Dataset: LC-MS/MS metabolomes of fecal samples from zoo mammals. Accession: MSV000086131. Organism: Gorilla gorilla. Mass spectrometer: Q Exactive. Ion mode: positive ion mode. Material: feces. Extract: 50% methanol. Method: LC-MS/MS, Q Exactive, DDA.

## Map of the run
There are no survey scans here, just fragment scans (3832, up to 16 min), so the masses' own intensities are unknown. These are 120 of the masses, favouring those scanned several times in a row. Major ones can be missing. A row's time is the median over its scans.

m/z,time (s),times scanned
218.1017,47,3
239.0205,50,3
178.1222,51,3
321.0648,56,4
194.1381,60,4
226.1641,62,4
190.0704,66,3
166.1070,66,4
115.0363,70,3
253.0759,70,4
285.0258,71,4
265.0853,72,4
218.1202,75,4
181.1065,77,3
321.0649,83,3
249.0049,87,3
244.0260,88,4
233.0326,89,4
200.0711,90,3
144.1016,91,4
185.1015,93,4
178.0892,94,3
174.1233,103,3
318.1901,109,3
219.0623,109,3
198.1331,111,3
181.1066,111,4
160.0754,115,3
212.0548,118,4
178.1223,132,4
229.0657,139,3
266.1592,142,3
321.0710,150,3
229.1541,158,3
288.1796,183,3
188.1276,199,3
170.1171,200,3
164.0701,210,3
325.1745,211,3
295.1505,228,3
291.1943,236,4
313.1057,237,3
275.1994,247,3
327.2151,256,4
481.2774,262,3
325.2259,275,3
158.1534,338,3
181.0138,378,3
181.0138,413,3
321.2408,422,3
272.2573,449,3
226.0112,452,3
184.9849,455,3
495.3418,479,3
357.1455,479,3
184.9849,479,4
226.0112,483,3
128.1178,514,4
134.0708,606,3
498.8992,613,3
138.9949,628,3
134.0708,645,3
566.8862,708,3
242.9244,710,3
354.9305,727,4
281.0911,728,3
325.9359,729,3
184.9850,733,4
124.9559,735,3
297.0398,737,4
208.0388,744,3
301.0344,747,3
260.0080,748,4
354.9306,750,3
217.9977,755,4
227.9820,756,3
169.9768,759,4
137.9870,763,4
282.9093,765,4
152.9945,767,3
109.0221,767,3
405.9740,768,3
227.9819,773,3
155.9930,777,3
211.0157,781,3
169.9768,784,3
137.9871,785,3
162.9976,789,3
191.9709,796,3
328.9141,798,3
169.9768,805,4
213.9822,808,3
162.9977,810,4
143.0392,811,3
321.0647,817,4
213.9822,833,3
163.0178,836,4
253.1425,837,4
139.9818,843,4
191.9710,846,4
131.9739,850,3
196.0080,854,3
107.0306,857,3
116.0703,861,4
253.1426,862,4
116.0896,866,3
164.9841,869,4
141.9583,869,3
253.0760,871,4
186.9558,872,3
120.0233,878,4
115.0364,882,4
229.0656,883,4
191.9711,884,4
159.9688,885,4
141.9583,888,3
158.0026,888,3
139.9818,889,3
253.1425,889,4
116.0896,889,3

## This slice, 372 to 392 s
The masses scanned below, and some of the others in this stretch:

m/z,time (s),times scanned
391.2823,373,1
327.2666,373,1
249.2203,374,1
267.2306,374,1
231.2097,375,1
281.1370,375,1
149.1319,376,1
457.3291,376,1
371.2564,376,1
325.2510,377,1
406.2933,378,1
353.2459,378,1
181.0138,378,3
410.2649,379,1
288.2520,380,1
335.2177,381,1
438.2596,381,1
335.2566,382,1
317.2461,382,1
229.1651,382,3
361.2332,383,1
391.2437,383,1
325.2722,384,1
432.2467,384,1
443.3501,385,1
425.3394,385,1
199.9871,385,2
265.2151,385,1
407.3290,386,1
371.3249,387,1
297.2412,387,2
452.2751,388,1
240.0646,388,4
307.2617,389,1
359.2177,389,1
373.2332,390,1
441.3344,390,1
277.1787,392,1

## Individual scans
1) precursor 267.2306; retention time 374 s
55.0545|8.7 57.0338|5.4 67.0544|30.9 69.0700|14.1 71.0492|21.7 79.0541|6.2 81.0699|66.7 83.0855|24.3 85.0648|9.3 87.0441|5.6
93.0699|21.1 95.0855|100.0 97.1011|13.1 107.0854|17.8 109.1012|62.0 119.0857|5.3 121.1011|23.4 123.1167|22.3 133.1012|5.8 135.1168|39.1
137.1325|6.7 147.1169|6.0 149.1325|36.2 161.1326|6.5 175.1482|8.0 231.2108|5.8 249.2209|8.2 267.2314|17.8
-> Level 3: related to FA 20:2, with -C3H6 (-42.0470 Da). Likely C17H30O2, observed as [M+H]+. Suggests C3H6 fewer (shorter chain). The formula is firmer than the structure.
Peak assignments:
- 267.2314 C17H31O2+ (precursor)
- 249.2209 C17H29O+ loss of H2O
- 231.2108 C17H27+ loss of 2 H2O
- 149.1325 C11H17+
- 137.1325 C10H17+
- 135.1168 C10H15+
- 133.1012 C10H13+
- 123.1167 C9H15+
- 121.1011 C9H13+
- 119.0857 C9H11+
- 109.1012 C8H13+
- 107.0854 C8H11+
- 97.1011 C7H13+
- 95.0855 C7H11+
- 93.0699 C7H9+
- 85.0648 C5H9O+
- 83.0855 C6H11+
- 81.0699 C6H9+
- 79.0541 C6H7+
- 69.0700 C5H9+
- 67.0544 C5H7+
- 57.0338 C3H5O+
- 55.0545 C4H7+

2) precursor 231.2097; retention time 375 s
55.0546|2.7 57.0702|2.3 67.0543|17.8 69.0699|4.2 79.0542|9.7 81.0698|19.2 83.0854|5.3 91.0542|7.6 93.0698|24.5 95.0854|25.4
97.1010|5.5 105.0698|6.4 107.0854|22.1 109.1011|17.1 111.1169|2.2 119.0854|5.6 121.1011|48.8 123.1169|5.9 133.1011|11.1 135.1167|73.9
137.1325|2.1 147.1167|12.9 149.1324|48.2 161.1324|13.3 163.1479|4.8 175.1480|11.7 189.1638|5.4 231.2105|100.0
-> Elutes with scan 1, and the two masses fit one molecule, C17H30O2, as [M+H]+ there and [M+H-2H2O]+ here. The ion is then C17H27+.
Peak assignments:
- 231.2105 C17H27+ (precursor)
- 189.1638 C14H21+ loss of C3H6
- 175.1480 C13H19+ loss of C4H8
- 163.1479 C12H19+ loss of C5H8
- 161.1324 C12H17+ loss of C5H10
- 149.1324 C11H17+ loss of C6H10
- 147.1167 C11H15+ loss of C6H12
- 135.1167 C10H15+ loss of C7H12
- 133.1011 C10H13+ loss of C7H14
- 123.1169 C9H15+
- 121.1011 C9H13+
- 119.0854 C9H11+
- 109.1011 C8H13+
- 107.0854 C8H11+
- 105.0698 C8H9+
- 97.1010 C7H13+
- 95.0854 C7H11+
- 93.0698 C7H9+
- 91.0542 C7H7+
- 83.0854 C6H11+
- 81.0698 C6H9+
- 79.0542 C6H7+
- 69.0699 C5H9+
- 67.0543 C5H7+
Chance of each structure for C17H28O [M+H-H2O]+:
- 0.09 OC1(C2CCC3CCCCC3C2)C2CCCCC21
- 0.05 8-(cyclohepten-1-yl)spiro[4.5]decan-8-ol, OC1(C2=CCCCCC2)CCC2(CCCC2)CC1
- 0.04 di(cycloocten-1-yl)methanol, OC(C1=CCCCCCC1)C1=CCCCCCC1
- 0.82 something else

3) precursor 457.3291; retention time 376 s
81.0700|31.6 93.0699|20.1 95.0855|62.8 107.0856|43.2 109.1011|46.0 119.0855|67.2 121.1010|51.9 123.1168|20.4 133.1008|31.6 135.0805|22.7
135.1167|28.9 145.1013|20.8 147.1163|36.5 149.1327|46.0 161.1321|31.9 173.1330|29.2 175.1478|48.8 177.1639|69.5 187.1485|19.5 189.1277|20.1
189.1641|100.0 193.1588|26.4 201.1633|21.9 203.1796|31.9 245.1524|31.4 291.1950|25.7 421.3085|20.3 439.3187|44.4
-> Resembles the [M+H]+ spectrum of Betulonic acid (C=C(C)C1CCC2(C(=O)O)CCC3(C)C(CCC4C5(C)CCC(=O)C(C)(C)C5CCC43C)C12, m/z 455.3520); the precursor differs by +O -CH2. Formula C29H44O4, [M+H]+. Treat the relationship as a lead only.
Peak assignments:
- 439.3187 C29H43O3+ loss of H2O
- 203.1796 C15H23+
- 201.1633 C15H21+
- 193.1588 C13H21O+
- 189.1641 C14H21+
- 189.1277 C13H17O+
- 187.1485 C14H19+
- 177.1639 C13H21+
- 175.1478 C13H19+
- 173.1330 C13H17+
- 161.1321 C12H17+
- 149.1327 C11H17+
- 147.1163 C11H15+
- 145.1013 C11H13+
- 135.1167 C10H15+
- 135.0805 C9H11O+
- 133.1008 C10H13+
- 123.1168 C9H15+
- 121.1010 C9H13+
- 119.0855 C9H11+
- 109.1011 C8H13+
- 107.0856 C8H11+
- 95.0855 C7H11+
- 93.0699 C7H9+
- 81.0700 C6H9+

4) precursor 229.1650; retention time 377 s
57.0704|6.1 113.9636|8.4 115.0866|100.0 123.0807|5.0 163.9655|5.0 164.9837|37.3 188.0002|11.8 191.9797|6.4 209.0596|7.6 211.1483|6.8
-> Ion formula C10H21N4O2+; adduct and structure open. (p = 0.99).
Peak assignments:
- 123.0807 C8H11O+
- 115.0866 C5H11N2O+
- 57.0704 C4H9+

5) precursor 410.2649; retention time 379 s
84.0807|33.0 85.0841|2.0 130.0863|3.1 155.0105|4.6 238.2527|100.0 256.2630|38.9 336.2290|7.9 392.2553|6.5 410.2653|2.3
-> [M+H]+ of LPE O-14:1, C19H40NO6P. (p = 0.93).
Peak assignments:
- 410.2653 C19H41NO6P+ (precursor)
- 392.2553 C19H39NO5P+ loss of H2O
- 336.2290 C16H35NO4P+ loss of C3H6O2
- 256.2630 C16H34NO+
- 238.2527 C16H32N+
- 155.0105 C3H8O5P+
- 84.0807 C5H10N+

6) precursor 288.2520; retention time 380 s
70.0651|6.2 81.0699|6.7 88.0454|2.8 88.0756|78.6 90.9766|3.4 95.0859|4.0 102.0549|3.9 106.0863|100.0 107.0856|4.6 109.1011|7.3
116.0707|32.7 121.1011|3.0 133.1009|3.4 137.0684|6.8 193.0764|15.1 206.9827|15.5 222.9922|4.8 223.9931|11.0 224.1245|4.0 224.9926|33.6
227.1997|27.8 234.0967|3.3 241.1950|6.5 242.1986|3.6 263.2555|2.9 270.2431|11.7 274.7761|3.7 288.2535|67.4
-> [M+H]+ of C16H33NO3; a weak lead is Lauryl diethanolamide, CCCCCCCCCCCC(=O)N(CCO)CCO or something close to it. (p = 0.51). Likely class: Fatty Acyls.
Peak assignments:
- 288.2535 C16H34NO3+ (precursor)
- 270.2431 C16H32NO2+ loss of H2O
- 227.1997 C14H27O2+ loss of C2H7NO
- 116.0707 C5H10NO2+
- 109.1011 C8H13+
- 107.0856 C8H11+
- 106.0863 C4H12NO2+
- 88.0756 C4H10NO+
- 81.0699 C6H9+
- 70.0651 C4H8N+

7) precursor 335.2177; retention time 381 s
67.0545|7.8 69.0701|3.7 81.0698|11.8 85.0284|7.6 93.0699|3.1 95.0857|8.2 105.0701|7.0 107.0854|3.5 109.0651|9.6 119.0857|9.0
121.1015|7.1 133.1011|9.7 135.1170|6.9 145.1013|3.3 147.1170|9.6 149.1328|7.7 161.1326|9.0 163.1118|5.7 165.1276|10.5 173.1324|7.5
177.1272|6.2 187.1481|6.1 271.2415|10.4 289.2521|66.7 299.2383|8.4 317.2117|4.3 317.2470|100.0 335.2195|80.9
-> Likely formula C18H32O4 ([M+Na]+, ion C18H32NaO4+). Much of the strong signal is not assigned to this ion.

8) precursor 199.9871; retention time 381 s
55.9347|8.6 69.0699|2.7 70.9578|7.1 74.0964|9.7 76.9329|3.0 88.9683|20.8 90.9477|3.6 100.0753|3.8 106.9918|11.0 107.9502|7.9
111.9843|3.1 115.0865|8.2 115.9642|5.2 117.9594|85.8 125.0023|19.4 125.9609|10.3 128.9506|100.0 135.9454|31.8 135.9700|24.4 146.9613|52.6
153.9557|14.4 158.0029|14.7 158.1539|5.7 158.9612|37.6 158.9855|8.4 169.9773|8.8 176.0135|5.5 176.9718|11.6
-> Likely inorganic or metal-containing ion. (p = 0.80)

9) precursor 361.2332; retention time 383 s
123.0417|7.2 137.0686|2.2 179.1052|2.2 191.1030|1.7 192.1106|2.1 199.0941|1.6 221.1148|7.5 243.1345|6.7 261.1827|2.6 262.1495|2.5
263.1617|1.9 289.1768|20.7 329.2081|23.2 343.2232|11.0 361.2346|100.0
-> Likely formula C20H34O4 ([M+Na]+, ion C20H34NaO4+). (p = 0.89).
Peak assignments:
- 361.2346 C20H34NaO4+ (precursor)
- 343.2232 C20H32NaO3+ loss of H2O
- 329.2081 C19H30NaO3+ loss of CH4O
- 289.1768 C16H26NaO3+ loss of C4H8O
- 263.1617 C14H24NaO3+ loss of C6H10O
- 261.1827 C15H26NaO2+
- 243.1345 C14H20NaO2+
- 221.1148 C11H18NaO3+
- 199.0941 C8H16NaO4+
- 123.0417 C5H8NaO2+

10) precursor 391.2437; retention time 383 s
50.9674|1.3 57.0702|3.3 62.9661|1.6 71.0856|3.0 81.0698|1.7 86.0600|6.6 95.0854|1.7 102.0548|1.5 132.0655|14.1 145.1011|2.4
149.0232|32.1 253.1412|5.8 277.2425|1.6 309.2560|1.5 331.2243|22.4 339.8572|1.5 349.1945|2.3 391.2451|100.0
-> Likely formula C21H36O5 ([M+Na]+, ion C21H36NaO5+). (p = 0.85).
Peak assignments:
- 391.2451 C21H36NaO5+ (precursor)
- 331.2243 C19H32NaO3+ loss of C2H4O2
- 253.1412 C12H22NaO4+
- 149.0232 C8H5O3+
- 145.1011 C11H13+
- 95.0854 C7H11+
- 81.0698 C6H9+
- 71.0856 C5H11+
- 57.0702 C4H9+

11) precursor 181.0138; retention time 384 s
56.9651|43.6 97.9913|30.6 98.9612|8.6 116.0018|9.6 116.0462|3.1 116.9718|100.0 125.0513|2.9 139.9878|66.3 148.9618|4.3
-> Likely inorganic or metal-containing ion. (p = 0.80)

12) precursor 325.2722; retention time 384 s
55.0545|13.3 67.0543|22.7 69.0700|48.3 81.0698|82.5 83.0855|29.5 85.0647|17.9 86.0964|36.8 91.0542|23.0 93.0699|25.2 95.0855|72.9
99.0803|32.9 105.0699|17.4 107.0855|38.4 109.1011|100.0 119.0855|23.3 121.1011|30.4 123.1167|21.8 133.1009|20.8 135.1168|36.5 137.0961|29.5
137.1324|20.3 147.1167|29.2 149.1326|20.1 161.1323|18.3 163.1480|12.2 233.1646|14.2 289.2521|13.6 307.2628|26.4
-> Precursor loses H2O to 307.2628, 2 H2O to 289.2521. Fragments with one fitting formula: 163.1480 C12H19+, 149.1326 C11H17+, 137.1324 C10H17+, 137.0961 C9H13O+, 135.1168 C10H15+, 123.1167 C9H15+, 121.1011 C9H13+, 119.0855 C9H11+, 109.1011 C8H13+, 107.0855 C8H11+, 105.0699 C8H9+, 99.0803 C6H11O+, 95.0855 C7H11+, 93.0699 C7H9+, 91.0542 C7H7+, 86.0964 C5H12N+, 85.0647 C5H9O+, 83.0855 C6H11+, 81.0698 C6H9+, 69.0700 C5H9+, 67.0543 C5H7+, 55.0545 C4H7+. Often a marker: 91.0542 (benzyl or tropylium), 86.0964 (leucine or isoleucine immonium); isomers are possible.

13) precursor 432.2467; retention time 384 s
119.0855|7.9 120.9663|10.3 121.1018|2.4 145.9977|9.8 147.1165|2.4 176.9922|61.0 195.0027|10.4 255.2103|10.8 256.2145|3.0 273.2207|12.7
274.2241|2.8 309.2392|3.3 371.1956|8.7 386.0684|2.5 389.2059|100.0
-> Comes out with scan 5, and together they fit one molecule, C19H40NO6P, as [M+H]+ there and [M+Na]+ here. Probably LPE O-14:1, C19H40NO6P, as [M+Na]+. (p = 0.84).
Peak assignments:
- 389.2059 C17H35NaO6P+ loss of C2H5N
- 371.1956 C17H33NaO5P+ loss of C2H7NO
- 195.0027 C3H9NaO6P+
- 176.9922 C3H7NaO5P+
- 145.9977 C2H6NNaO3P+
- 119.0855 C9H11+

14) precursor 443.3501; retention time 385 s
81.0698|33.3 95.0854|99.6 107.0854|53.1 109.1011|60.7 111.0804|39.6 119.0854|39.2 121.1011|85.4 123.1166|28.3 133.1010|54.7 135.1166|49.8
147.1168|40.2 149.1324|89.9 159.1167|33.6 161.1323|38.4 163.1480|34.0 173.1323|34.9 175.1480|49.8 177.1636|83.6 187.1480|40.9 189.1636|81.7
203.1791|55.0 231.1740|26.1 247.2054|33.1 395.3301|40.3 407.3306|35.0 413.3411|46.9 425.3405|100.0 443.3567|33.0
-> Level 3: related to the [M+H]+ ion of Soyaspongenol C, CC1(C)C=CC2(C)CCC3(C)C(=CCC4C5(C)CCC(O)C(C)(CO)C5CCC43C)C2C1, with +O -CH2 (+1.9793 Da). Likely C29H46O3, observed as [M+H]+. The formula is firmer than the structure.
Peak assignments:
- 443.3567 C29H47O3+ (precursor)
- 425.3405 C29H45O2+ loss of H2O
- 247.2054 C17H27O+
- 231.1740 C16H23O+
- 203.1791 C15H23+
- 189.1636 C14H21+
- 187.1480 C14H19+
- 177.1636 C13H21+
- 175.1480 C13H19+
- 173.1323 C13H17+
- 163.1480 C12H19+
- 161.1323 C12H17+
- 159.1167 C12H15+
- 149.1324 C11H17+
- 147.1168 C11H15+
- 135.1166 C10H15+
- 133.1010 C10H13+
- 123.1166 C9H15+
- 121.1011 C9H13+
- 119.0854 C9H11+
- 111.0804 C7H11O+
- 109.1011 C8H13+
- 107.0854 C8H11+
- 95.0854 C7H11+
- 81.0698 C6H9+

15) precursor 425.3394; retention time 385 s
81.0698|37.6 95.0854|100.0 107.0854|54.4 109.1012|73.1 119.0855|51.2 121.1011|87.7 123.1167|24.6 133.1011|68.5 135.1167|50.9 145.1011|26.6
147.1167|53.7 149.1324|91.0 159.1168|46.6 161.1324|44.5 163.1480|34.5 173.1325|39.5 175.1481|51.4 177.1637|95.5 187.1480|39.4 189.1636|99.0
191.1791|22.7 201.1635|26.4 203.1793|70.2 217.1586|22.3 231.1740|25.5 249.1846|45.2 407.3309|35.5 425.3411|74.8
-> Elutes with scan 14, and the two masses fit one molecule, C29H46O3, as [M+H]+ there and [M+H-H2O]+ here. So this ion is probably C29H45O2+.
Peak assignments:
- 425.3411 C29H45O2+ (precursor)
- 407.3309 C29H43O+ loss of H2O
- 249.1846 C16H25O2+
- 217.1586 C15H21O+
- 203.1793 C15H23+
- 201.1635 C15H21+
- 189.1636 C14H21+
- 187.1480 C14H19+
- 177.1637 C13H21+
- 175.1481 C13H19+
- 173.1325 C13H17+
- 163.1480 C12H19+
- 161.1324 C12H17+
- 159.1168 C12H15+
- 149.1324 C11H17+
- 147.1167 C11H15+
- 145.1011 C11H13+
- 135.1167 C10H15+
- 133.1011 C10H13+
- 123.1167 C9H15+
- 121.1011 C9H13+
- 119.0855 C9H11+
- 109.1012 C8H13+
- 107.0854 C8H11+
- 95.0854 C7H11+
- 81.0698 C6H9+

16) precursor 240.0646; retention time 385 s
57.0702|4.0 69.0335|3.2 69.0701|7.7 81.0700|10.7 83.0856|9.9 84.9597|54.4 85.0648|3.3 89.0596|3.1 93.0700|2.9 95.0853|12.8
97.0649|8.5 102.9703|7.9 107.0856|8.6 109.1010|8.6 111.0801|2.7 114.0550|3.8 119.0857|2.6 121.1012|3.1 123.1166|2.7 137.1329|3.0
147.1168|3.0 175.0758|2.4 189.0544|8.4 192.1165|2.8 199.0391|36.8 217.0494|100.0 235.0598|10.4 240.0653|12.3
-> Probably not a sample metabolite as such: calcium adduct ion, CaC8H14N3O3+. (p = 0.84)

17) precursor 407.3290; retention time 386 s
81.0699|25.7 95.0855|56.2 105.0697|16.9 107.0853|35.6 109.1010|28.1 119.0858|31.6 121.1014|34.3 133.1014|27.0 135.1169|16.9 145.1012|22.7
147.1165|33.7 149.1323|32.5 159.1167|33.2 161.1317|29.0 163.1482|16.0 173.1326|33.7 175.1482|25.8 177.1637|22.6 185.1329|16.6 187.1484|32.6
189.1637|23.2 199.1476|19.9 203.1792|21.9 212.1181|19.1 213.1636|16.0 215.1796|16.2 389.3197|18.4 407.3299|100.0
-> Appears at about the same time as scan 14, and the two masses fit one molecule, C29H46O3, as [M+H]+ there and [M+H-2H2O]+ here. The ion is then C29H43O+.
Peak assignments:
- 407.3299 C29H43O+ (precursor)
- 389.3197 C29H41+ loss of H2O
- 215.1796 C16H23+
- 213.1636 C16H21+
- 203.1792 C15H23+
- 199.1476 C15H19+
- 189.1637 C14H21+
- 187.1484 C14H19+
- 185.1329 C14H17+
- 177.1637 C13H21+
- 175.1482 C13H19+
- 173.1326 C13H17+
- 163.1482 C12H19+
- 161.1317 C12H17+
- 159.1167 C12H15+
- 149.1323 C11H17+
- 147.1165 C11H15+
- 145.1012 C11H13+
- 135.1169 C10H15+
- 133.1014 C10H13+
- 121.1014 C9H13+
- 119.0858 C9H11+
- 109.1010 C8H13+
- 107.0853 C8H11+
- 105.0697 C8H9+
- 95.0855 C7H11+
- 81.0699 C6H9+

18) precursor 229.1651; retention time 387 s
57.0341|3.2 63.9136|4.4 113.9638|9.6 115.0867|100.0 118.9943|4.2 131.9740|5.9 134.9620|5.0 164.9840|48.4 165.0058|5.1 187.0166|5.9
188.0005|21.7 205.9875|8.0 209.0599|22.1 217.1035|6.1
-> Ion formula C10H21N4O2+; adduct and structure open. (p = 0.99).
Peak assignments:
- 115.0867 C5H11N2O+

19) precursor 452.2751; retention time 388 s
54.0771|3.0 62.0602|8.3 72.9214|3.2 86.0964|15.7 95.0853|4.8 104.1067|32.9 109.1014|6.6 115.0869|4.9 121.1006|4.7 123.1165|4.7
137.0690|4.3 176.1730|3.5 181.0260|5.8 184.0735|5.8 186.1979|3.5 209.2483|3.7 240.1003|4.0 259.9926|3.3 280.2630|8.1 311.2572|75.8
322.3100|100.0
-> Ion formula C21H43NO7P+; adduct and structure open. (p = 0.99). Likely class: Glycerophospholipids.
Peak assignments:
- 311.2572 C19H35O3+
- 280.2630 C18H34NO+
- 240.1003 C8H19NO5P+
- 184.0735 C5H15NO4P+
- 181.0260 C5H10O5P+
- 123.1165 C9H15+
- 121.1006 C9H13+
- 109.1014 C8H13+
- 104.1067 C5H14NO+
- 95.0853 C7H11+
- 86.0964 C5H12N+
- 62.0602 C2H8NO+

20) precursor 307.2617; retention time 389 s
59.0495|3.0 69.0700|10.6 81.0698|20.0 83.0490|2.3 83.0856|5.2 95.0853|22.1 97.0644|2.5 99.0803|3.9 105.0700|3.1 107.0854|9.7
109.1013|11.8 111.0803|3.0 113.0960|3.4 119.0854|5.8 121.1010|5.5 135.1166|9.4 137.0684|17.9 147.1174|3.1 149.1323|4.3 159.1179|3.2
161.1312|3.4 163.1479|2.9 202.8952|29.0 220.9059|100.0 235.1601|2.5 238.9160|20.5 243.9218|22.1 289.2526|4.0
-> Ion formula C20H35O2+; adduct and structure open. Much of the strong signal is not assigned to this ion.

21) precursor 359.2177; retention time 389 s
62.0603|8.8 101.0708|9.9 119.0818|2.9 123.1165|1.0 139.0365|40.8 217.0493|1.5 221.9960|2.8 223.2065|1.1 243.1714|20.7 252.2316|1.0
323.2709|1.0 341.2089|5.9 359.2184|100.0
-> Likely formula C20H32O4 ([M+Na]+, ion C20H32NaO4+). (p = 0.90).
Peak assignments:
- 359.2184 C20H32NaO4+ (precursor)
- 341.2089 C20H30NaO3+ loss of H2O
- 243.1714 C15H24NaO+
- 139.0365 C5H8NaO3+

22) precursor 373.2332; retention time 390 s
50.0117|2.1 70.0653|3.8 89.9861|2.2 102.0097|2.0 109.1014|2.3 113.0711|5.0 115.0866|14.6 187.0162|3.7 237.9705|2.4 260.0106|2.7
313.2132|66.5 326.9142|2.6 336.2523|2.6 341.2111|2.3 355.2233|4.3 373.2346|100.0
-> Best ion formula, uncertain: C21H34NaO4+. A better scan would help confirm this. (p = 0.88).
Peak assignments:
- 373.2346 C21H34NaO4+ (precursor)
- 355.2233 C21H32NaO3+ loss of H2O
- 313.2132 C19H30NaO2+ loss of C2H4O2

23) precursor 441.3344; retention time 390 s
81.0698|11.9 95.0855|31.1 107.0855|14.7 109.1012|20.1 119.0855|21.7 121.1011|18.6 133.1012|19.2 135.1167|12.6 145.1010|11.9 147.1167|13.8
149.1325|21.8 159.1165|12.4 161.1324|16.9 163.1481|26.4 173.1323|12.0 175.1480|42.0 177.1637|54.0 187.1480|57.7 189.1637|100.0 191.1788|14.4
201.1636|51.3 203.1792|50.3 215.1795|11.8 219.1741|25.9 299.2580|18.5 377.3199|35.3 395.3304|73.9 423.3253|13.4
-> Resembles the [M+H-H2O]+ spectrum of arjunic acid (CC1(C)CCC2(C(=O)O)CCC3(C)C(=CCC4C5(C)CC(O)C(O)C(C)(C)C5CCC43C)C2C1O, m/z 471.3469); the precursor differs by -CH2O. Ion formula C29H45O3+. The formula is firmer than the structure.
Peak assignments:
- 423.3253 C29H43O2+ loss of H2O
- 395.3304 C28H43O+ loss of CH2O2
- 377.3199 C28H41+ loss of CH2O2 + H2O
- 203.1792 C15H23+
- 201.1636 C15H21+
- 191.1788 C14H23+
- 189.1637 C14H21+
- 187.1480 C14H19+
- 177.1637 C13H21+
- 175.1480 C13H19+
- 173.1323 C13H17+
- 163.1481 C12H19+
- 161.1324 C12H17+
- 159.1165 C12H15+
- 149.1325 C11H17+
- 147.1167 C11H15+
- 145.1010 C11H13+
- 135.1167 C10H15+
- 133.1012 C10H13+
- 121.1011 C9H13+
- 119.0855 C9H11+
- 109.1012 C8H13+
- 107.0855 C8H11+
- 95.0855 C7H11+

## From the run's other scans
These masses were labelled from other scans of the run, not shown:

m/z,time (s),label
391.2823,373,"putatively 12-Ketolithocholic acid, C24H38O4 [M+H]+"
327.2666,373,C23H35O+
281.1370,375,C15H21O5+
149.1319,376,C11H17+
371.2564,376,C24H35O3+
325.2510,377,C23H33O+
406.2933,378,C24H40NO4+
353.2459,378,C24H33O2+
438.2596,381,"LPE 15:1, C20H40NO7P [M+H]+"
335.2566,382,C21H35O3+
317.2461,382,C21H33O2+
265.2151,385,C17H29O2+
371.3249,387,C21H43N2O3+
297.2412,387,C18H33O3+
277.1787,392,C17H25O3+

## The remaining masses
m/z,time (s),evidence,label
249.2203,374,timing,probably [M+H-H2O]+ of the molecule that gives 267.2306 (C17H30O2)
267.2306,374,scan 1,probably C17H30O2 [M+H]+
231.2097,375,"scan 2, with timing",probably [M+H-2H2O]+ of the molecule that gives 267.2306 (C17H30O2)
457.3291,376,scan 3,probably C29H44O4 [M+H]+
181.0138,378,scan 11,probably an inorganic or metal-containing ion
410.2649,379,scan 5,"LPE O-14:1, C19H40NO6P [M+H]+"
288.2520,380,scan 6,"tentatively Lauryl diethanolamide or an isomer, C16H33NO3 [M+H]+, usually a lab contaminant"
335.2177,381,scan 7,probably C18H32O4 [M+Na]+ (the spectrum may be mixed)
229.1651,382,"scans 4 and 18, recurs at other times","C10H21N4O2+ (perhaps background, or a peak's tail)"
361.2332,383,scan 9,probably C20H34O4 [M+Na]+
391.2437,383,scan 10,probably C21H36O5 [M+Na]+
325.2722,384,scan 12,no label
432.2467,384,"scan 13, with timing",probably [M+Na]+ of the molecule that gives 410.2649 (LPE O-14:1)
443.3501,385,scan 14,probably C29H46O3 [M+H]+
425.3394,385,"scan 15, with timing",probably [M+H-H2O]+ of the molecule that gives 443.3501 (C29H46O3)
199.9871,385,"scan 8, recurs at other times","probably an inorganic or metal-containing ion (perhaps background, or a peak's tail)"
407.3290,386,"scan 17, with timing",probably [M+H-2H2O]+ of the molecule that gives 443.3501 (C29H46O3)
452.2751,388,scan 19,C21H43NO7P+
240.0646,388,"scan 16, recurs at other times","probably a calcium adduct ion (perhaps background, or a peak's tail)"
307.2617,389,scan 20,probably C20H35O2+ (the spectrum may be mixed)
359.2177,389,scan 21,probably C20H32O4 [M+Na]+
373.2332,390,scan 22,tentatively C21H34NaO4+
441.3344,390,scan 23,C29H45O3+

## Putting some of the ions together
- At 374 s, 3 masses probably come from one molecule, C17H30O2: 267.2306 [M+H]+, 249.2203 [M+H-H2O]+ and 231.2097 [M+H-2H2O]+.
- At 379 s, 2 masses probably come from one molecule, LPE O-14:1 (C19H40NO6P): 410.2649 [M+H]+ and 432.2467 [M+Na]+.
- At 385 s, 3 masses probably come from one molecule, C29H46O3: 443.3501 [M+H]+, 425.3394 [M+H-H2O]+ and 407.3290 [M+H-2H2O]+.